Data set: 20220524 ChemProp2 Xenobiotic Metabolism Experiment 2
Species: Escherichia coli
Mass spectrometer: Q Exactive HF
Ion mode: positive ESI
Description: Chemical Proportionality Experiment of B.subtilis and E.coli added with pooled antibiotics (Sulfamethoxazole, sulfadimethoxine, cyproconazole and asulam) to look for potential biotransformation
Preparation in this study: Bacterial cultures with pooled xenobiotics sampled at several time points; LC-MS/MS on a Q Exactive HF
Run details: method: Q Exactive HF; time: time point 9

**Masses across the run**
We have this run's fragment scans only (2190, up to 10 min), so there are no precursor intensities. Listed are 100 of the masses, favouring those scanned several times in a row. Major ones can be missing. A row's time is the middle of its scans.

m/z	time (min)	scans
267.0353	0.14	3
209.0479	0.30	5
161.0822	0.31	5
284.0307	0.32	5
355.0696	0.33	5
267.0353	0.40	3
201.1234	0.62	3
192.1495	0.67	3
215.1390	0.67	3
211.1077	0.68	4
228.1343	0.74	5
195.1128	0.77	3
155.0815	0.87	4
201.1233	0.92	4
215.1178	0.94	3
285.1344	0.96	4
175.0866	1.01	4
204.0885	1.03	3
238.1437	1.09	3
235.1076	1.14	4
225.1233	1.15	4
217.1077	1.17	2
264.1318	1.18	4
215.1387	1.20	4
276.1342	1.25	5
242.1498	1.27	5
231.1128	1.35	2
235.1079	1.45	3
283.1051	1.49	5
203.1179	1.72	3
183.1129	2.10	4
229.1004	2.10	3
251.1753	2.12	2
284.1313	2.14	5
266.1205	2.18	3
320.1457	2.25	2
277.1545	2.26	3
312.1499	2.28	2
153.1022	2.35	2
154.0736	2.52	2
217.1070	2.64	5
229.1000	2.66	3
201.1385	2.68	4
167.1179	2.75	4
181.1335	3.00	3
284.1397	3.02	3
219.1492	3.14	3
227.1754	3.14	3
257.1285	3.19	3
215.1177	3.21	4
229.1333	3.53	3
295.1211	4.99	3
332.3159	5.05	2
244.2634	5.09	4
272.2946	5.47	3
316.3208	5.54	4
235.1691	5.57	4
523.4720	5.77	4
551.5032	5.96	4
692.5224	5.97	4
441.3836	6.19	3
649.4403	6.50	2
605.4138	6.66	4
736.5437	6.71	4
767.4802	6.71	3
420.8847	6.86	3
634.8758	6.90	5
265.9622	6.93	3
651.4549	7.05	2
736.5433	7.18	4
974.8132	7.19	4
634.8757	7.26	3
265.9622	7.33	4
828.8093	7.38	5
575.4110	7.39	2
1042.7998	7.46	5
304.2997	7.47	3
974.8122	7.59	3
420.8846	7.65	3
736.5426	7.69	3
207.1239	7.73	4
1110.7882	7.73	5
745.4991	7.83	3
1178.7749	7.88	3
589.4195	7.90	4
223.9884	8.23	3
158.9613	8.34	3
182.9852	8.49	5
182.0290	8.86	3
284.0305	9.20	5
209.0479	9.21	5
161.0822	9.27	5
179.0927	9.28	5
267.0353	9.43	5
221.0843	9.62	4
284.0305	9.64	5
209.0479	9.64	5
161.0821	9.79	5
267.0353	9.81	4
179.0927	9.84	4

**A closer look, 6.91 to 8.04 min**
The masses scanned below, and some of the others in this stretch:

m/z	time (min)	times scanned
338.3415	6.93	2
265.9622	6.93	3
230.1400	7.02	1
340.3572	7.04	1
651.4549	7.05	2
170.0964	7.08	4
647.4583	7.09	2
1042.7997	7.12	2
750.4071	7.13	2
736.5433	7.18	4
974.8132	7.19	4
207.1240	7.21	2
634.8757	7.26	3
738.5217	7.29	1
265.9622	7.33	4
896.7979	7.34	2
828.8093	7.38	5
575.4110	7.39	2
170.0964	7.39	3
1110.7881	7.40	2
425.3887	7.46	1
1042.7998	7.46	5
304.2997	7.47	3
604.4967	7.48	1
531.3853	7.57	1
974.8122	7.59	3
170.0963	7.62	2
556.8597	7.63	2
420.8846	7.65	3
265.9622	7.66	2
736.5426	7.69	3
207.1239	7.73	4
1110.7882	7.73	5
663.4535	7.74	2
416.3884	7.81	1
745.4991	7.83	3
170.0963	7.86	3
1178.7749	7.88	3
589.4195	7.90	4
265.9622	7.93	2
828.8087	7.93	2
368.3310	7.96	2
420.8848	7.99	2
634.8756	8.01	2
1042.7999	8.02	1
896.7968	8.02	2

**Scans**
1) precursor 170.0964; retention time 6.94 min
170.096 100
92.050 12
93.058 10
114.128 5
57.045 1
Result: Composition C12H12N+; not identified further. Likely class: Benzene and substituted derivatives.
Assigned peaks:
- m/z 92.050 C6H6N+ loss of C6H6
- m/z 93.058 C6H7N+•
- m/z 170.096 C12H12N+ precursor

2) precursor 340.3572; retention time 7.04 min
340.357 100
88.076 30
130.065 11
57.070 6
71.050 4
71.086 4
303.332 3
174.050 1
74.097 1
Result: C22H46NO+; most likely C22H45NO as [M+H]+. No structure assigned.
Candidates for C22H45NO [M+H]+, with the chance of each:
- N-octadecylbutanamide, CCCCCCCCCCCCCCCCCCNC(=O)CCC (0.47)
- 2-methyl-N-octadecylpropanamide, CCCCCCCCCCCCCCCCCCNC(=O)C(C)C (0.04)
- other (0.49)
Assigned peaks:
- m/z 57.070 C4H9+
- m/z 71.050 C4H7O+
- m/z 71.086 C5H11+
- m/z 74.097 C4H12N+
- m/z 88.076 C4H10NO+
- m/z 340.357 C22H46NO+ precursor

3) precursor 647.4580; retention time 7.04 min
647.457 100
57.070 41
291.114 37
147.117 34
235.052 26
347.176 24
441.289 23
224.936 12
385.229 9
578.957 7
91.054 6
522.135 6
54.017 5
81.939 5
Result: C42H64O3P+; most likely C42H63O3P as [M+H]+. No structure assigned. Likely class: Benzene and substituted derivatives.
Assigned peaks:
- m/z 57.070 C4H9+
- m/z 91.054 C7H7+
- m/z 147.117 C11H15+
- m/z 235.052 C12H12O3P+
- m/z 291.114 C16H20O3P+
- m/z 647.457 C42H64O3P+ precursor

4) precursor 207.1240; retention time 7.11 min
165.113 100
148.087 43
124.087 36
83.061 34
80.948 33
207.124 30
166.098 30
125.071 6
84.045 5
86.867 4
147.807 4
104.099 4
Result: Composition C10H15N4O+; not identified further.
Assigned peaks:
- m/z 83.061 C4H7N2+ loss of C6H8N2O
- m/z 84.045 C4H6NO+ loss of C6H9N3
- m/z 124.087 C6H10N3+ loss of C4H5NO
- m/z 125.071 C6H9N2O+ loss of C4H6N2
- m/z 148.087 C8H10N3+ loss of C2H5NO
- m/z 165.113 C8H13N4+ loss of C2H2O
- m/z 166.098 C8H12N3O+ loss of C2H3N
- m/z 207.124 C10H15N4O+ precursor

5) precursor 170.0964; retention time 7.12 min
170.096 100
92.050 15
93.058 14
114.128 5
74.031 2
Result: Composition C12H12N+; not identified further. Likely class: Benzene and substituted derivatives.
Assigned peaks:
- m/z 92.050 C6H6N+ loss of C6H6
- m/z 93.058 C6H7N+•
- m/z 170.096 C12H12N+ precursor

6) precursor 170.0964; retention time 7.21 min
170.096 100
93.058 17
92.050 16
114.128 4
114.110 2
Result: Composition C12H12N+; not identified further. Likely class: Benzene and substituted derivatives.
Assigned peaks:
- m/z 92.050 C6H6N+ loss of C6H6
- m/z 93.058 C6H7N+•
- m/z 170.096 C12H12N+ precursor

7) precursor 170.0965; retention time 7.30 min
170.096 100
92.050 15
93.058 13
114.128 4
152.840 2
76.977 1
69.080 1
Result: Composition C12H12N+; not identified further. Likely class: Benzene and substituted derivatives.
Assigned peaks:
- m/z 92.050 C6H6N+ loss of C6H6
- m/z 93.058 C6H7N+•
- m/z 170.096 C12H12N+ precursor

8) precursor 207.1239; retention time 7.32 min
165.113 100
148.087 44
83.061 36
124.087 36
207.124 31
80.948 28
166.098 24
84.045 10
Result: Composition C10H15N4O+; not identified further.
Assigned peaks:
- m/z 83.061 C4H7N2+ loss of C6H8N2O
- m/z 84.045 C4H6NO+ loss of C6H9N3
- m/z 124.087 C6H10N3+ loss of C4H5NO
- m/z 148.087 C8H10N3+ loss of C2H5NO
- m/z 165.113 C8H13N4+ loss of C2H2O
- m/z 166.098 C8H12N3O+ loss of C2H3N
- m/z 207.124 C10H15N4O+ precursor

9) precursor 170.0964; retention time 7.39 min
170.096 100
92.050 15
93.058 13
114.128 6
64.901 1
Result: Composition C12H12N+; not identified further. Likely class: Benzene and substituted derivatives.
Assigned peaks:
- m/z 92.050 C6H6N+ loss of C6H6
- m/z 93.058 C6H7N+•
- m/z 170.096 C12H12N+ precursor

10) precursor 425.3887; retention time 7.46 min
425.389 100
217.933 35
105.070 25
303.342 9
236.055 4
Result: Composition C29H49N2+; not identified further. This scan alone may not settle the call.

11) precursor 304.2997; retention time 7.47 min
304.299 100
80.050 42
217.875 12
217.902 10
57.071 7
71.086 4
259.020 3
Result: Cetylpyridinium, CCCCCCCCCCCCCCCC[n+]1ccccc1 or a close isomer (C21H38N, [M]+). Likely class: Pyridines and derivatives.
Assigned peaks:
- m/z 57.071 C4H9+
- m/z 71.086 C5H11+
- m/z 80.050 C5H6N+
- m/z 304.299 C21H38N+ precursor

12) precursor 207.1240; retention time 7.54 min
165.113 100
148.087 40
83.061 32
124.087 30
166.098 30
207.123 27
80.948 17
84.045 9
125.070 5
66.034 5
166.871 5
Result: Composition C10H15N4O+; not identified further.
Assigned peaks:
- m/z 66.034 C4H4N+ loss of C6H11N3O
- m/z 83.061 C4H7N2+ loss of C6H8N2O
- m/z 84.045 C4H6NO+ loss of C6H9N3
- m/z 124.087 C6H10N3+ loss of C4H5NO
- m/z 125.070 C6H9N2O+ loss of C4H6N2
- m/z 148.087 C8H10N3+ loss of C2H5NO
- m/z 165.113 C8H13N4+ loss of C2H2O
- m/z 166.098 C8H12N3O+ loss of C2H3N
- m/z 207.123 C10H15N4O+ precursor

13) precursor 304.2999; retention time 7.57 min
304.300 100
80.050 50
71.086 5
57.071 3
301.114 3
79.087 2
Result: Cetylpyridinium, CCCCCCCCCCCCCCCC[n+]1ccccc1 or a close isomer (C21H38N, [M]+). Likely class: Pyridines and derivatives.
Assigned peaks:
- m/z 57.071 C4H9+
- m/z 71.086 C5H11+
- m/z 80.050 C5H6N+
- m/z 304.300 C21H38N+ precursor

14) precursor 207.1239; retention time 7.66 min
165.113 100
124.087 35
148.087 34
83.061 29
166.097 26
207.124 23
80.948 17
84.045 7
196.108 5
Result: Composition C10H15N4O+; not identified further.
Assigned peaks:
- m/z 83.061 C4H7N2+ loss of C6H8N2O
- m/z 84.045 C4H6NO+ loss of C6H9N3
- m/z 124.087 C6H10N3+ loss of C4H5NO
- m/z 148.087 C8H10N3+ loss of C2H5NO
- m/z 165.113 C8H13N4+ loss of C2H2O
- m/z 166.097 C8H12N3O+ loss of C2H3N
- m/z 207.124 C10H15N4O+ precursor

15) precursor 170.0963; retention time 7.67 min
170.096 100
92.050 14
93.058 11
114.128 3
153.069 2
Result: Composition C12H12N+; not identified further. Likely class: Benzene and substituted derivatives.
Assigned peaks:
- m/z 92.050 C6H6N+ loss of C6H6
- m/z 93.058 C6H7N+•
- m/z 170.096 C12H12N+ precursor

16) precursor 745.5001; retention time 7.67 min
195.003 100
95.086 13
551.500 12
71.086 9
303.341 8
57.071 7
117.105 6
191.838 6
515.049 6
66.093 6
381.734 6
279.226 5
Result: C38H75NaO10P+; most likely C38H75O10P as [M+Na]+. No structure assigned. Likely class: Glycerophospholipids.
Assigned peaks:
- m/z 57.071 C4H9+
- m/z 71.086 C5H11+
- m/z 95.086 C7H11+
- m/z 195.003 C3H9NaO6P+
- m/z 551.500 C33H68NaO4+ loss of C5H7O6P

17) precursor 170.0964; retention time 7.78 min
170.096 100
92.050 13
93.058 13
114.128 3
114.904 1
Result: Composition C12H12N+; not identified further. Likely class: Benzene and substituted derivatives.
Assigned peaks:
- m/z 92.050 C6H6N+ loss of C6H6
- m/z 93.058 C6H7N+•
- m/z 170.096 C12H12N+ precursor

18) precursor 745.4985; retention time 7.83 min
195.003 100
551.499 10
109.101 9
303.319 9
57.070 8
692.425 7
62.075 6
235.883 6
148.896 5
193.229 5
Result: C38H75NaO10P+; most likely C38H75O10P as [M+Na]+. No structure assigned. Likely class: Glycerophospholipids.
Assigned peaks:
- m/z 57.070 C4H9+
- m/z 109.101 C8H13+
- m/z 195.003 C3H9NaO6P+

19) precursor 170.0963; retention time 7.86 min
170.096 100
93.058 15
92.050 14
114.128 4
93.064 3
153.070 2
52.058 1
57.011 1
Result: Composition C12H12N+; not identified further.
Assigned peaks:
- m/z 92.050 C6H6N+ loss of C6H6
- m/z 93.058 C6H7N+•
- m/z 153.070 C12H9+ loss of NH3
- m/z 170.096 C12H12N+ precursor

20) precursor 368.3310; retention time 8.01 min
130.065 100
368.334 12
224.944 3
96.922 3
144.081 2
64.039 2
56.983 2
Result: Composition C26H42N+; not identified further.
Candidates for C26H41N [M+H]+, with the chance of each:
- 2-tetradecyl-2,3,4,9-tetrahydro-1H-carbazole, CCCCCCCCCCCCCCC1CCc2c([nH]c3ccccc23)C1 (0.08)
- 1-tetradecyl-2,3,4,9-tetrahydro-1H-carbazole, CCCCCCCCCCCCCCC1CCCc2c1[nH]c1ccccc21 (0.07)
- other (0.85)
Assigned peaks:
- m/z 130.065 C9H8N+
- m/z 368.334 C26H42N+ precursor

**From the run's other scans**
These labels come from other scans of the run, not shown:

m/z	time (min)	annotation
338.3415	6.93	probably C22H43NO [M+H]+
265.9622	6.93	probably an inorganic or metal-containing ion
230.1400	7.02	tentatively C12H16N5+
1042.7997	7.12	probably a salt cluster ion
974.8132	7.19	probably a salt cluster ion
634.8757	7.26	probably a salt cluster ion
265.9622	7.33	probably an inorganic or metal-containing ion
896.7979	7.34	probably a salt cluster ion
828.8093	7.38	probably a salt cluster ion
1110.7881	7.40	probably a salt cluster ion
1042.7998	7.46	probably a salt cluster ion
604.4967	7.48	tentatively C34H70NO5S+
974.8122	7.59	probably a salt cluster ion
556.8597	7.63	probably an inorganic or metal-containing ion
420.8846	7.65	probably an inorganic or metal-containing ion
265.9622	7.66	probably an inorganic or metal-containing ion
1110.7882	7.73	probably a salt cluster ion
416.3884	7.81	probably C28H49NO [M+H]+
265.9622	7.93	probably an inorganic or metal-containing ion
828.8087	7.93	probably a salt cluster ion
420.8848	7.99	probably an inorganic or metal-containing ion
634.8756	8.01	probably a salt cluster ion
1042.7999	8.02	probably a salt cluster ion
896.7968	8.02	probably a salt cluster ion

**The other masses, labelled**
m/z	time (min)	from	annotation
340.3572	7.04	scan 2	probably C22H45NO [M+H]+
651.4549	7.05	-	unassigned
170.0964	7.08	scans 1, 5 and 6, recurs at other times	C12H12N+ (perhaps background, or a peak's tail)
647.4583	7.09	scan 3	probably C42H63O3P [M+H]+
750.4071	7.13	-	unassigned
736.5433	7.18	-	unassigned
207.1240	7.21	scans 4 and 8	C10H15N4O+
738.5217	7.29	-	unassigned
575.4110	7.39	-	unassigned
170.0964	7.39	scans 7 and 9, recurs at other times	C12H12N+ (perhaps background, or a peak's tail)
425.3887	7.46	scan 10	probably C29H49N2+
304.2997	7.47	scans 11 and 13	Cetylpyridinium or an isomer, C21H38N [M]+, usually a lab contaminant
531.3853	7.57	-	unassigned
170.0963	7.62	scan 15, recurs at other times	C12H12N+ (perhaps background, or a peak's tail)
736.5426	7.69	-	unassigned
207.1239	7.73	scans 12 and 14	C10H15N4O+
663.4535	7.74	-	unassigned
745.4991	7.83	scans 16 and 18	probably C38H75O10P [M+Na]+
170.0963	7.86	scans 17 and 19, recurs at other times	C12H12N+ (perhaps background, or a peak's tail)
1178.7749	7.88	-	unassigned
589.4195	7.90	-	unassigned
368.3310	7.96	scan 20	C26H42N+